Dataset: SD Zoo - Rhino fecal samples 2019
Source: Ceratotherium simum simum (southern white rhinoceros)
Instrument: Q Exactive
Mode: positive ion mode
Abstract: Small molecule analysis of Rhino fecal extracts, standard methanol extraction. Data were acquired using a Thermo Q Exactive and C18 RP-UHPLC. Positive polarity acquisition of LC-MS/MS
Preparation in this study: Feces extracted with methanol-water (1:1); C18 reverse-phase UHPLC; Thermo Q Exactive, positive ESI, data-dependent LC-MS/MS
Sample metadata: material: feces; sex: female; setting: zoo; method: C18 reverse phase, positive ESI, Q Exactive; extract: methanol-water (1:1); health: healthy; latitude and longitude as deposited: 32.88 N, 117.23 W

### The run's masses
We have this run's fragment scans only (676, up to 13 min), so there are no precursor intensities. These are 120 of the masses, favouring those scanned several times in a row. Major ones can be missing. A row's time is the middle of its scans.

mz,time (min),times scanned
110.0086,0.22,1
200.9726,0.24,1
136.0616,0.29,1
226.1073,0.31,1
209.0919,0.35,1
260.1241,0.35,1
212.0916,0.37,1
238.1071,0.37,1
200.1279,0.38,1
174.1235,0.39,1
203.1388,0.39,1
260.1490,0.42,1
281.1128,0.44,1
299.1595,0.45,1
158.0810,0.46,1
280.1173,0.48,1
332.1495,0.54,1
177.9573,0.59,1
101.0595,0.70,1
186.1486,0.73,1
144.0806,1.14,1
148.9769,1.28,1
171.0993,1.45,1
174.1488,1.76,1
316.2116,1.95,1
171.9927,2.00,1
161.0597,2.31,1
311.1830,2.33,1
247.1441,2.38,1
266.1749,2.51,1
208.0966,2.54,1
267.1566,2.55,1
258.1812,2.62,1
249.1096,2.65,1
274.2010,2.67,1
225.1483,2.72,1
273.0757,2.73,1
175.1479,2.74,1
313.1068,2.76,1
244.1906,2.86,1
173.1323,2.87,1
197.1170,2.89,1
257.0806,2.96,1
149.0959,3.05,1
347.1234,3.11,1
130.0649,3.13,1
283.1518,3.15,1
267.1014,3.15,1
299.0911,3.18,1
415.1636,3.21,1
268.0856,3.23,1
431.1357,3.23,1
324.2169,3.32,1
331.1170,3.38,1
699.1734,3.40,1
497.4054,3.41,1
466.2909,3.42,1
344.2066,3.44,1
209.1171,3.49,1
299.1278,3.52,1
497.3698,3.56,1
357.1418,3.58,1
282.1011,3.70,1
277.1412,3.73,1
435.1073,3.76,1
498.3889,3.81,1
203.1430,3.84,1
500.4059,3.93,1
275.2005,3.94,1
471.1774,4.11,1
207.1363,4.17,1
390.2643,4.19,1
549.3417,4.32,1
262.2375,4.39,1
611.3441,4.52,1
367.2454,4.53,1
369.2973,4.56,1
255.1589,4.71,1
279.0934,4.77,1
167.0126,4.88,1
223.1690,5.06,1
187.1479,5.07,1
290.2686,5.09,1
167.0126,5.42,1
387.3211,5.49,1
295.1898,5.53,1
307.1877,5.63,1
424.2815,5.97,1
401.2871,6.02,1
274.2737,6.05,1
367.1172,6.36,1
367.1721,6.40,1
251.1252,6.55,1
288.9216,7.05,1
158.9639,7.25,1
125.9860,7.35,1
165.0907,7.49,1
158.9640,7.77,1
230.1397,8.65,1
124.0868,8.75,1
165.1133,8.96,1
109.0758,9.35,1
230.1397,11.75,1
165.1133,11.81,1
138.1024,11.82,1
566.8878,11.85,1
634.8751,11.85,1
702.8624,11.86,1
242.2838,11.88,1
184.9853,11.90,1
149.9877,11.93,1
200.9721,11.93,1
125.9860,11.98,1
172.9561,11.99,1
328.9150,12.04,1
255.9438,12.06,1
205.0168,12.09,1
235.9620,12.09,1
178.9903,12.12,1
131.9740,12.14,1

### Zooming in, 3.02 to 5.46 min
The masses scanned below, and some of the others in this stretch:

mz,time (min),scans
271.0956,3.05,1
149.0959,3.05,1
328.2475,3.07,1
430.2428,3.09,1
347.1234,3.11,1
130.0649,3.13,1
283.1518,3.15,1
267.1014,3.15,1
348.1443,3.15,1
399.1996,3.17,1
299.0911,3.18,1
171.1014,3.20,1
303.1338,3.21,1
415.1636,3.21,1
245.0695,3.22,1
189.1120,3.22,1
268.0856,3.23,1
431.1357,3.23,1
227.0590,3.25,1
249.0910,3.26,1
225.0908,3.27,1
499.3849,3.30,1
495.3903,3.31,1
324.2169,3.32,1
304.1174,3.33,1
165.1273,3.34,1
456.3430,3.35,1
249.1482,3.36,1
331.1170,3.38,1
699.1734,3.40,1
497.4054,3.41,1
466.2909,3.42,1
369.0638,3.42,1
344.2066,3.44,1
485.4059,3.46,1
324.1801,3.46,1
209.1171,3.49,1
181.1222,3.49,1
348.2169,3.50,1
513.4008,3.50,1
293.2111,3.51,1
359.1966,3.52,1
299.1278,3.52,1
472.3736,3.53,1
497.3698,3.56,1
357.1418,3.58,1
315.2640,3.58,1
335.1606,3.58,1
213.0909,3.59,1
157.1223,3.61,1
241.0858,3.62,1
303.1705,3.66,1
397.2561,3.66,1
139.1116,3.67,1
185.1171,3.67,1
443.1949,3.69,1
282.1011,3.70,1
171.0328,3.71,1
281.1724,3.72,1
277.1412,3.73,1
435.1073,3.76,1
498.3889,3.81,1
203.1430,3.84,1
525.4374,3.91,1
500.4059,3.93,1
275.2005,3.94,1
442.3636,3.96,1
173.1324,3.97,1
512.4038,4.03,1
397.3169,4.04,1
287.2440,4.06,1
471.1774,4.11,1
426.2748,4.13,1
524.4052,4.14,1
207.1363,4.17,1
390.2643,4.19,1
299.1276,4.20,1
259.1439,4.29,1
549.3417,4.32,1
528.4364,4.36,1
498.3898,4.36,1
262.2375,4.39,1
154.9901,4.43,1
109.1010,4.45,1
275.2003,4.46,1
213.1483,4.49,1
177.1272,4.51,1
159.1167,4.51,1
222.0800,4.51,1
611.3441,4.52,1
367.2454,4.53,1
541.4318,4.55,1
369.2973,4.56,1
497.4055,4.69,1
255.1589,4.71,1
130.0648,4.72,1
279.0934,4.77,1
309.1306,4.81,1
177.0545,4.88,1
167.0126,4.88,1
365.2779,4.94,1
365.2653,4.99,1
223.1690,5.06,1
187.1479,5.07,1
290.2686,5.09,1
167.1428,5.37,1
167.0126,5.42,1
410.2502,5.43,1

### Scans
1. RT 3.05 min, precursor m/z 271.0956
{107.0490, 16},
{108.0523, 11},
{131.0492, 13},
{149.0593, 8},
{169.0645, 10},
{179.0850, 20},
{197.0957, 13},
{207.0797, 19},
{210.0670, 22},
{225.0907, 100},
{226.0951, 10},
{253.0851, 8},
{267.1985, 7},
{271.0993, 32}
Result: Likely formula C16H14O4 ([M+H]+, ion C16H15O4+).
Structure candidates for C16H14O4 [M+H]+, most likely first: 2-(6-hydroxy-9H-xanthen-3-yl)propanoic acid, CC(C(=O)O)c1ccc2c(c1)Oc1cc(O)ccc1C2: 15%; O=C(O)Cc1cc(O)cc(C=Cc2ccc(O)cc2)c1: 8%; 2-[3-(3-hydroxybenzoyl)phenyl]propanoic acid, CC(C(=O)O)c1cccc(C(=O)c2cccc(O)c2)c1: 3%; something else: 74%

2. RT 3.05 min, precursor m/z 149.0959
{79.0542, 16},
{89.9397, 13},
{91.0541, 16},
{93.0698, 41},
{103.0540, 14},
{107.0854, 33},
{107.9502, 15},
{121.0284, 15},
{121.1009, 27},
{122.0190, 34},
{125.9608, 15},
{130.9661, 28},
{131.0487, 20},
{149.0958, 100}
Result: The ion is C10H13O+.

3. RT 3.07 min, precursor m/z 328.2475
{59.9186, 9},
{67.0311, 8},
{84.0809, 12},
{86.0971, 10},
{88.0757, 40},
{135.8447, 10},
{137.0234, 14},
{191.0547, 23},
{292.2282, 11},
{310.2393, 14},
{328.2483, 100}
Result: The ion is C18H34NO4+.

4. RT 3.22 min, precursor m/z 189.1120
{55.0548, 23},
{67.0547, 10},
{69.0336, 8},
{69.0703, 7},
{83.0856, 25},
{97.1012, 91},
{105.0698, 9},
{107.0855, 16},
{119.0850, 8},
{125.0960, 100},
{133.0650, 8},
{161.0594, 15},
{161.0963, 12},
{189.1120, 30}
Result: Likely formula C9H16O4 ([M+H]+, ion C9H17O4+).
Structure candidates for C9H16O4 [M+H]+, most likely first: Azelaic acid, O=C(O)CCCCCCCC(=O)O: 50%; 3-ethylheptanedioic acid, CCC(CCCC(=O)O)CC(=O)O: 3%; 3,4-dimethylheptanedioic acid, CC(CCC(=O)O)C(C)CC(=O)O: 3%; something else: 44%

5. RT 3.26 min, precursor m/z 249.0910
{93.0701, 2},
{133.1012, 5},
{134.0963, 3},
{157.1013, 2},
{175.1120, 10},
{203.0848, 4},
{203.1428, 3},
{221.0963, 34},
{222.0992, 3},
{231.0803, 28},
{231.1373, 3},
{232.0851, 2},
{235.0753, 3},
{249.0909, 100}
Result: The ion is C17H13O2+.

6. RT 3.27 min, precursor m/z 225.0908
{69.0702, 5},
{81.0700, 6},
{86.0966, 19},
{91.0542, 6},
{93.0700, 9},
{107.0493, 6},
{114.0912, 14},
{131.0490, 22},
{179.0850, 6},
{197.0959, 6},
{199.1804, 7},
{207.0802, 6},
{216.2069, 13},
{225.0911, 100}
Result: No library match. No formula scored well. Precursor loses H2O to 207.0802, CO to 197.0959, CH2O2 to 179.0850. Low-mass fragments fit 114.0912 C6H12NO+, 107.0493 C7H7O+, 93.0700 C7H9+, 91.0542 C7H7+, 86.0966 C5H12N+. Possible markers: 91.0542 (benzyl or tropylium), 86.0966 (leucine or isoleucine immonium).

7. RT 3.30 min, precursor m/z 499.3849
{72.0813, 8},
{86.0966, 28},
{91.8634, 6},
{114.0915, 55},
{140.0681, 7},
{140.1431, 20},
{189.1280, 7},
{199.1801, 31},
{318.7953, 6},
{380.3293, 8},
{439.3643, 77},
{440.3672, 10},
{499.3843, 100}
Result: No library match. Formula candidates: C26H51N4O5+, score 0.21. Precursor loses C2H4O2 to 439.3643. Low-mass fragments fit 140.1431 C9H18N+, 114.0915 C6H12NO+, 86.0966 C5H12N+. Possible markers: 86.0966 (leucine or isoleucine immonium).

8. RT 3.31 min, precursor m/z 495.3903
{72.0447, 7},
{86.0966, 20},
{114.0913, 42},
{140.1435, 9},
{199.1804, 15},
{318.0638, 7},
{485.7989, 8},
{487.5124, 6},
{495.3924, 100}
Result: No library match. Formula candidates: C27H51N4O4+, score 0.58. The first would be C27H50N4O4 as [M+H]+. Low-mass fragments fit 140.1435 C9H18N+, 114.0913 C6H12NO+, 86.0966 C5H12N+, 72.0447 C3H6NO+. Possible markers: 86.0966 (leucine or isoleucine immonium).

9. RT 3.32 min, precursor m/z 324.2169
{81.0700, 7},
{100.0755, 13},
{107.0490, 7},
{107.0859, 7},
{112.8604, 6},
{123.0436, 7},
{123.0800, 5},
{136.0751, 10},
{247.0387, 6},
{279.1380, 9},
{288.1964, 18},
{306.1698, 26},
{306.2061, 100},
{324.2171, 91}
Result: Likely formula C18H29NO4 ([M+H]+, ion C18H30NO4+).

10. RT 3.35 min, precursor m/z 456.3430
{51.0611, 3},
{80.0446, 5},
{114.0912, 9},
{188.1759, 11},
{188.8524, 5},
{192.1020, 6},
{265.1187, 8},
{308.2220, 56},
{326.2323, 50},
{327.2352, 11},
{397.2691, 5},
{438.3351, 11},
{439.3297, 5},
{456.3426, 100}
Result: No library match. Formula candidates: C24H46N3O5+, score 0.94. The first would be C24H45N3O5 as [M+H]+. Low-mass fragments fit 114.0912 C6H12NO+.

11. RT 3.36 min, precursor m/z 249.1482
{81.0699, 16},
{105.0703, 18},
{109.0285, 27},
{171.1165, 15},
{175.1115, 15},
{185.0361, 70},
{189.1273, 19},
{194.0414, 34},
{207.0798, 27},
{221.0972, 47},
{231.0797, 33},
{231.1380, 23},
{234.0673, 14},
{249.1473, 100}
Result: The ion is C15H21O3+.

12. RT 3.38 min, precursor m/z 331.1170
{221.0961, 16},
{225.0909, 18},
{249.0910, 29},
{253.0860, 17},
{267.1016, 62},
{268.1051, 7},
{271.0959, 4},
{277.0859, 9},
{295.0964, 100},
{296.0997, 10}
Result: Likely formula C18H18O6 ([M+H]+, ion C18H19O6+).
Structure candidates for C18H18O6 [M+H]+, most likely first: O=C(O)CCc1ccc(O)c(-c2cc(CCC(=O)O)ccc2O)c1: 26%; O=C(O)CCc1ccc(Oc2cc(CCC(=O)O)ccc2O)cc1: 8%; something else: 66%

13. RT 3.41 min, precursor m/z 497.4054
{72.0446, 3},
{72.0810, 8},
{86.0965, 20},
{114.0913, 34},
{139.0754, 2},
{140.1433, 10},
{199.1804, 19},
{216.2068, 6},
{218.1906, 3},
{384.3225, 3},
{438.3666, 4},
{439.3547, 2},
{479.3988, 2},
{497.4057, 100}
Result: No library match. Formula candidates: C27H53N4O4+, score 0.33. Low-mass fragments fit 140.1433 C9H18N+, 114.0913 C6H12NO+, 86.0965 C5H12N+, 72.0810 C4H10N+, 72.0446 C3H6NO+. Possible markers: 86.0965 (leucine or isoleucine immonium).

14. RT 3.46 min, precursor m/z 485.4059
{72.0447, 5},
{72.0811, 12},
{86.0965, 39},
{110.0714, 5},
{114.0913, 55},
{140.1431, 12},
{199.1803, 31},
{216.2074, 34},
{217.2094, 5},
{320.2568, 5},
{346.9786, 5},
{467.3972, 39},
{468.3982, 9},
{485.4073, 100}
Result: Ion formula probably C26H53N4O4+.

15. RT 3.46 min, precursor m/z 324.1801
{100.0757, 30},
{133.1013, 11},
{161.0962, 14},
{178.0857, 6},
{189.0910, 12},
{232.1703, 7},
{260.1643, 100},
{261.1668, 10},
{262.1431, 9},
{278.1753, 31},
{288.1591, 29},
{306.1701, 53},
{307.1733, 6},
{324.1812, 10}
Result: The ion is C17H26NO5+.

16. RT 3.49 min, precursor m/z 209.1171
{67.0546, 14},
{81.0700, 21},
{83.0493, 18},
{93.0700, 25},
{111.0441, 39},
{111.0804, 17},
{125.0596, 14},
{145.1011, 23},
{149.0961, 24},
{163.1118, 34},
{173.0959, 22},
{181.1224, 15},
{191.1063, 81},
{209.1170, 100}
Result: The ion is C12H17O3+.

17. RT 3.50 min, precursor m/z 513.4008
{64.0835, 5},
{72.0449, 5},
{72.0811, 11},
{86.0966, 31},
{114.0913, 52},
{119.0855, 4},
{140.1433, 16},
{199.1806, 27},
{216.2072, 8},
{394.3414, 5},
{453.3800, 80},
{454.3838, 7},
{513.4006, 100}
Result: Ion formula probably C27H53N4O5+.

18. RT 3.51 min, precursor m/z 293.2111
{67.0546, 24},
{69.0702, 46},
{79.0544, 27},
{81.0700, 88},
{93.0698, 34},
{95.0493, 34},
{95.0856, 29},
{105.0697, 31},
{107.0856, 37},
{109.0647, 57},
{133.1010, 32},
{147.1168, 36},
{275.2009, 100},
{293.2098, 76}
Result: The ion is C18H29O3+.
Structure candidates for C18H28O3 [M+H]+, most likely first: FA 18:4+1O, CCC=CCC1C(=O)C=CC1CCCCCCCC(=O)O: 10%; something else: 90%

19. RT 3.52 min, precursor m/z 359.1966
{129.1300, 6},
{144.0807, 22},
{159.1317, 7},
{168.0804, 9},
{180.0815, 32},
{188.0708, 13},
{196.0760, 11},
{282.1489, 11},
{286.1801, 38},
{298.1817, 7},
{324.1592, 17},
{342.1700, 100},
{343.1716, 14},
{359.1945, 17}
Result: Likely formula C20H26N2O4 ([M+H]+, ion C20H27N2O4+).
Structure candidates for C20H26N2O4 [M+H]+, most likely first: O=C(O)CCCCCCCC1NC(C(=O)O)Cc2c1[nH]c1ccccc21 (in silico): 17%; something else: 83%

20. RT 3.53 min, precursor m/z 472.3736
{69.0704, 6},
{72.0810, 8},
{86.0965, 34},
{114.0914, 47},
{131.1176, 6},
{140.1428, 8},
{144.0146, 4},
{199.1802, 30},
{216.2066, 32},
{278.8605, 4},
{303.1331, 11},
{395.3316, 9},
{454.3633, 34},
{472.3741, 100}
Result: Likely formula C25H49N3O5 ([M+H]+, ion C25H50N3O5+). This scan alone may not settle the call.

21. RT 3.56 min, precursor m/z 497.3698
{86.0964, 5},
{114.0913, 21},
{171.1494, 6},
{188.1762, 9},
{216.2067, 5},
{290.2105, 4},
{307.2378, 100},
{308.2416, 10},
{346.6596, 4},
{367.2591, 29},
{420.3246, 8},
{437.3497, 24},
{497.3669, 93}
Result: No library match. Formula candidates: C26H49N4O5+, score 0.28. Precursor loses C2H4O2 to 437.3497. Low-mass fragments fit 171.1494 C9H19N2O+, 114.0913 C6H12NO+, 86.0964 C5H12N+.

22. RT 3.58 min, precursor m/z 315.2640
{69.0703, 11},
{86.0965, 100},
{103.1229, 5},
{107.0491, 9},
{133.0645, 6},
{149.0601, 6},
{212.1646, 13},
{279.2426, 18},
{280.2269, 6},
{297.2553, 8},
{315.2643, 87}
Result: Likely formula C17H34N2O3 ([M+H]+, ion C17H35N2O3+).
Structure candidates for C17H34N2O3 [M+H]+, most likely first: NCCCCCNC(=O)CCCCCCCCCCC(=O)O (in silico): 13%; something else: 87%

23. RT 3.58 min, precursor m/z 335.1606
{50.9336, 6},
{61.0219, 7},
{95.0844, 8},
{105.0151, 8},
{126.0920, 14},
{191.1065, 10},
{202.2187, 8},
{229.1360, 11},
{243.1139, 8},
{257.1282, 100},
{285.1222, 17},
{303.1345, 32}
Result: Likely formula C17H22N2O5 ([M+H]+, ion C17H23N2O5+).

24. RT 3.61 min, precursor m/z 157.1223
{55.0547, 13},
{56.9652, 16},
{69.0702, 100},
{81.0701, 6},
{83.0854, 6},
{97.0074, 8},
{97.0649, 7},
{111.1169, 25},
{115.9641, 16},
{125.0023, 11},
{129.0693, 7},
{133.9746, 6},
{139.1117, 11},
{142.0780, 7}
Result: Likely formula C9H16O2 ([M+H]+, ion C9H17O2+).

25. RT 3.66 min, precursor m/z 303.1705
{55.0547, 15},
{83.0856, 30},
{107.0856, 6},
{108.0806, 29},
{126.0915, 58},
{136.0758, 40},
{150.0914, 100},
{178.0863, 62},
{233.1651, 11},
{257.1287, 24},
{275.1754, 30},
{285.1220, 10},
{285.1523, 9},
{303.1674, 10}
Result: The ion is C17H23N2O3+.

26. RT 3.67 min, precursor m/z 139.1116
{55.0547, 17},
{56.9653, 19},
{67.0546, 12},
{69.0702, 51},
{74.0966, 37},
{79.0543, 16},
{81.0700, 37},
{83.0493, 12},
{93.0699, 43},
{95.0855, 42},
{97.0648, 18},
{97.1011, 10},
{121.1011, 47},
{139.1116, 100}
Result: Comes out with scan 24, and the two masses fit one molecule, C9H16O2, as [M+H]+ there and [M+H-H2O]+ here. So this ion is probably C9H15O+.

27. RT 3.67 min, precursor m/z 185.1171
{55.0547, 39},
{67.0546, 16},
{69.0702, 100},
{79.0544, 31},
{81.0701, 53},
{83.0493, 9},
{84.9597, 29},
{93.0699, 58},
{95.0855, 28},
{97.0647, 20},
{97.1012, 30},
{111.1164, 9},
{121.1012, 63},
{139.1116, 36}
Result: The ion is C10H17O3+.

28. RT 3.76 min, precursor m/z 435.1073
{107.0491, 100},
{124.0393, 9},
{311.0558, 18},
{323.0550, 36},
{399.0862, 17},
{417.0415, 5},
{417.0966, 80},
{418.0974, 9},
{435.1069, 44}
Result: The ion is C24H19O8+.

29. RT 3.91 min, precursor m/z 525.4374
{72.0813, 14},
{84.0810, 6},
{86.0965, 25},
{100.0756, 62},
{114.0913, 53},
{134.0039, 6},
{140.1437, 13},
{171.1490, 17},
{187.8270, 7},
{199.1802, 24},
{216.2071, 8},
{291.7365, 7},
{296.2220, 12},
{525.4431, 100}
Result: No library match. Formula candidates: C29H57N4O4+, score 0.53. The first would be C29H56N4O4 as [M+H]+. Low-mass fragments fit 171.1490 C9H19N2O+, 140.1437 C9H18N+, 114.0913 C6H12NO+, 100.0756 C5H10NO+, 86.0965 C5H12N+. Possible markers: 86.0965 (leucine or isoleucine immonium).

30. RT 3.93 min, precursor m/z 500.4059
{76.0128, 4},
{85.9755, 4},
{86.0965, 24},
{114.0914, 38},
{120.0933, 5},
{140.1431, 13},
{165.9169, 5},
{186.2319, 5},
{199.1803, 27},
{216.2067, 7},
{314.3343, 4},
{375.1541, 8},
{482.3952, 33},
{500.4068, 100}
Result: Ion formula probably C27H54N3O5+.

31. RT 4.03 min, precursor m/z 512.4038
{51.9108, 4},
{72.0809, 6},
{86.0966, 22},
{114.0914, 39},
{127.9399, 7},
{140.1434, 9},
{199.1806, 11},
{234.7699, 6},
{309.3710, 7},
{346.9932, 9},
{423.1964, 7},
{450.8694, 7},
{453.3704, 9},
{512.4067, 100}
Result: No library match. No formula scored well. Low-mass fragments fit 140.1434 C9H18N+, 114.0914 C6H12NO+, 86.0966 C5H12N+, 72.0809 C4H10N+. Possible markers: 86.0966 (leucine or isoleucine immonium).

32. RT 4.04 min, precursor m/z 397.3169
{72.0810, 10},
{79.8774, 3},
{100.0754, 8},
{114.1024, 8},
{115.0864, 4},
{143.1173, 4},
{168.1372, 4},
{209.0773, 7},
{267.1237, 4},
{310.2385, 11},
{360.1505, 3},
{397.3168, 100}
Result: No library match. Formula candidates: C21H41N4O3+, score 0.33. Low-mass fragments fit 115.0864 C5H11N2O+, 114.1024 C5H12N3+, 100.0754 C5H10NO+, 72.0810 C4H10N+.

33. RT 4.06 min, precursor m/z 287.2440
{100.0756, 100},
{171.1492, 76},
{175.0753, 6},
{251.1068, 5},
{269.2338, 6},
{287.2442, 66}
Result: [M+H]+ of C14H30N4O2, probably N1,N12-Diacetylspermine, CC(=O)NCCCNCCCCNCCCNC(C)=O.
Structure candidates for C14H30N4O2 [M+H]+, most likely first: N1,N12-Diacetylspermine, CC(=O)NCCCNCCCCNCCCNC(C)=O: 72%; something else: 28%

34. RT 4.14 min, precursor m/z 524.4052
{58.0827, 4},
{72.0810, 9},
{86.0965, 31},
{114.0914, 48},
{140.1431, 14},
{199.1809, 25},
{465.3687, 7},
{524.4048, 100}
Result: Ion formula probably C29H54N3O5+. Another ion of the same compound would help confirm this.

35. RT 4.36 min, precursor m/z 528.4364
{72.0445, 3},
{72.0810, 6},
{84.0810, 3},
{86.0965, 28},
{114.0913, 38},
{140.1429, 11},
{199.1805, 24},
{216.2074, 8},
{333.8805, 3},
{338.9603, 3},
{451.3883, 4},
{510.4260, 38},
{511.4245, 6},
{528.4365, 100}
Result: Likely formula C29H57N3O5 ([M+H]+, ion C29H58N3O5+).

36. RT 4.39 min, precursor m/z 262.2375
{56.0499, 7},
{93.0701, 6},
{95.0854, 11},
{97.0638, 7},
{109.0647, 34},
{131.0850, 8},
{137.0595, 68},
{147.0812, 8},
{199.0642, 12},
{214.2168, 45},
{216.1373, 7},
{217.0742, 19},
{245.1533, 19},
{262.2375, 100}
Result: Ion formula probably C14H32NO3+.

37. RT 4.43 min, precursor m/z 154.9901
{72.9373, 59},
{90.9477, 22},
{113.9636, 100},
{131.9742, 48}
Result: Likely inorganic or metal-containing ion.

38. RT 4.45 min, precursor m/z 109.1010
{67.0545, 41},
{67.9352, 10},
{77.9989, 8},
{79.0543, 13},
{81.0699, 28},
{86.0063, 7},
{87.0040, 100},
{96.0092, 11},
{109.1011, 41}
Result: The ion is C8H13+. This scan alone may not settle the call.

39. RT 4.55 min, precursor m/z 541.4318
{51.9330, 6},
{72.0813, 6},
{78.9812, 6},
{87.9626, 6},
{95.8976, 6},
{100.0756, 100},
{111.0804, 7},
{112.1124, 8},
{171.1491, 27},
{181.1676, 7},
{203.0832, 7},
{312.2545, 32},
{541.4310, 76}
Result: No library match. No formula scored well. Low-mass fragments fit 171.1491 C9H19N2O+, 112.1124 C7H14N+, 111.0804 C7H11O+, 100.0756 C5H10NO+.

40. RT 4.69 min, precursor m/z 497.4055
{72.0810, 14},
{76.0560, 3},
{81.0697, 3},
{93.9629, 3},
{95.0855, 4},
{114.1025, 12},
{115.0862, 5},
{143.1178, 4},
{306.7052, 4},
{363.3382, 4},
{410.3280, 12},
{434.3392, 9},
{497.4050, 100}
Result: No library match. Formula candidates: C27H53N4O4+, score 0.10. Low-mass fragments fit 143.1178 C7H15N2O+, 115.0862 C5H11N2O+, 114.1025 C5H12N3+, 95.0855 C7H11+, 72.0810 C4H10N+.

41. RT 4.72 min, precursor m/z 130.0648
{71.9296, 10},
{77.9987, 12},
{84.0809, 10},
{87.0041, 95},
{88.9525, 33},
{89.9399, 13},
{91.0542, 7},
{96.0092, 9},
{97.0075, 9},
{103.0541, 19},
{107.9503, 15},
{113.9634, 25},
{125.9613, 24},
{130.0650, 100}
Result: Ion formula probably C9H8N+. May be an in-source fragment. Much of the strong signal is not assigned to this ion.

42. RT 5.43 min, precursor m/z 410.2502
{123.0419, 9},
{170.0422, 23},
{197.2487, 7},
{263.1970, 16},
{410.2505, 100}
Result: Ion formula probably C20H37NNaO6+. Another ion of the same compound would help confirm this.

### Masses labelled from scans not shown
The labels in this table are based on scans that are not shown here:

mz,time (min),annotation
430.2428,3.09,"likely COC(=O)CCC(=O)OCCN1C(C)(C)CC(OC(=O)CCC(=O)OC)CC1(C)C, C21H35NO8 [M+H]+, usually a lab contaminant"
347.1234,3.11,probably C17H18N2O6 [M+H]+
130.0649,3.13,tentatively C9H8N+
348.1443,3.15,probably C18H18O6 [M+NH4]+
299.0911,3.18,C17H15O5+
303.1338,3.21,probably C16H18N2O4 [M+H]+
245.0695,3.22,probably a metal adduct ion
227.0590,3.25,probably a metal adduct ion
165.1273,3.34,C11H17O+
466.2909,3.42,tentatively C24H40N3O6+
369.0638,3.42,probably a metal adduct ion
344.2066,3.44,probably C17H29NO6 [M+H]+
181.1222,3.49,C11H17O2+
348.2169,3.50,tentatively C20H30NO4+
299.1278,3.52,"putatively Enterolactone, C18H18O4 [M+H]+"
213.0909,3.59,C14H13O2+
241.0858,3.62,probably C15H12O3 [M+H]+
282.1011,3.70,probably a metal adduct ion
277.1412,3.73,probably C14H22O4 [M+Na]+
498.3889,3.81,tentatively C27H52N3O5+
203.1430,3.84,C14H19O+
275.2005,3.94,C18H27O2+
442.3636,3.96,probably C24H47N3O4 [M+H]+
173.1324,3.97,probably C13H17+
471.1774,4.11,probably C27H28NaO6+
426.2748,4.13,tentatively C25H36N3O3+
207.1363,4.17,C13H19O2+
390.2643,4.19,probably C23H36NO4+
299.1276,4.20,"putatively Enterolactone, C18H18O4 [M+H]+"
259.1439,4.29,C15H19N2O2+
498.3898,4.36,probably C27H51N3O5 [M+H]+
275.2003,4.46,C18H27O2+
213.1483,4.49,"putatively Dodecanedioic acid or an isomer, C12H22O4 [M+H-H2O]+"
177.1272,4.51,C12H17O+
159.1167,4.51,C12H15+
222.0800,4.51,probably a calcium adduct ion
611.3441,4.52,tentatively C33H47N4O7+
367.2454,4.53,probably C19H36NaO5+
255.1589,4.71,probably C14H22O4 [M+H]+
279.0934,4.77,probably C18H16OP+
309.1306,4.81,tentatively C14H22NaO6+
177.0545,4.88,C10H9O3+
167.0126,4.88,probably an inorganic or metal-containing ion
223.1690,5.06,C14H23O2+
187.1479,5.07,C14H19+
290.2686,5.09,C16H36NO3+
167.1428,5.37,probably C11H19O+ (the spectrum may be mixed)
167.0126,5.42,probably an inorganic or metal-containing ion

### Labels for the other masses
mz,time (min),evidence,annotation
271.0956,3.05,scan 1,probably C16H14O4 [M+H]+
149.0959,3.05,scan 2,C10H13O+
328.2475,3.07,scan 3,C18H34NO4+
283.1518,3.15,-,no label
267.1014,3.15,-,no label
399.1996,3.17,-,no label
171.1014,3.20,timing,probably [M+H-H2O]+ of the molecule that gives 189.1120 (C9H16O4)
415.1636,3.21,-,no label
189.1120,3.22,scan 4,probably C9H16O4 [M+H]+
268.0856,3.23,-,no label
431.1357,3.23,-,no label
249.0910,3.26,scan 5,C17H13O2+
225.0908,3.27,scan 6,no label
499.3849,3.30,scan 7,no label
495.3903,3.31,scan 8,no label
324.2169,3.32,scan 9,probably C18H29NO4 [M+H]+
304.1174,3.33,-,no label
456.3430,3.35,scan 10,no label
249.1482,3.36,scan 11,probably C15H21O3+
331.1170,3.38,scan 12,probably C18H18O6 [M+H]+
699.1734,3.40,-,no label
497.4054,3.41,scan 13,no label
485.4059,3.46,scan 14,tentatively C26H53N4O4+
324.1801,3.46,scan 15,C17H26NO5+
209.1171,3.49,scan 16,C12H17O3+
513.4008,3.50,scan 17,tentatively C27H53N4O5+
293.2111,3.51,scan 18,C18H29O3+
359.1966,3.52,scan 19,probably C20H26N2O4 [M+H]+
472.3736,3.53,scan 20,probably C25H49N3O5 [M+H]+
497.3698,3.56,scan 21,no label
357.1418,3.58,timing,probably [M+Na]+ of the molecule that gives 335.1606 (C17H22N2O5)
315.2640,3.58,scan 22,probably C17H34N2O3 [M+H]+
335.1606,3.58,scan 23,probably C17H22N2O5 [M+H]+
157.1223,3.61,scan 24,probably C9H16O2 [M+H]+
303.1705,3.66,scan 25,C17H23N2O3+
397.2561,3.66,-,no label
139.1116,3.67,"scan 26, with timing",probably [M+H-H2O]+ of the molecule that gives 157.1223 (C9H16O2)
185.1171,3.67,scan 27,C10H17O3+
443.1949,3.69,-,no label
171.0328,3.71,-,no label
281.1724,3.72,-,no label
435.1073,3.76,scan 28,C24H19O8+
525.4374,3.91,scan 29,no label
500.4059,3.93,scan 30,tentatively C27H54N3O5+
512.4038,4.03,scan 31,no label
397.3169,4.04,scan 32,no label
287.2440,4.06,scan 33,"likely N1,N12-Diacetylspermine, C14H30N4O2 [M+H]+"
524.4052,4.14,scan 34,tentatively C29H54N3O5+
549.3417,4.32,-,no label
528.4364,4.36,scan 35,probably C29H57N3O5 [M+H]+
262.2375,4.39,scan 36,tentatively C14H32NO3+
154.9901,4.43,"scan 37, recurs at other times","probably an inorganic or metal-containing ion (perhaps background, or a peak's tail)"
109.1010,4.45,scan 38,probably C8H13+
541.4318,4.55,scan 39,no label
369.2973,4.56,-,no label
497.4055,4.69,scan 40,no label
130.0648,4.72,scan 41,tentatively C9H8N+ (the spectrum may be mixed)
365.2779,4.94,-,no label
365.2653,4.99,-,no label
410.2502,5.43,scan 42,tentatively C20H37NNaO6+

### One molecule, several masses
- At 3.22 min, 2 masses probably come from one molecule, C9H16O4: 189.1120 [M+H]+ and 171.1014 [M+H-H2O]+.
- At 3.58 min, 2 masses probably come from one molecule, C17H22N2O5: 335.1606 [M+H]+ and 357.1418 [M+Na]+.
- At 3.61 min, 2 masses probably come from one molecule, C9H16O2: 157.1223 [M+H]+ and 139.1116 [M+H-H2O]+.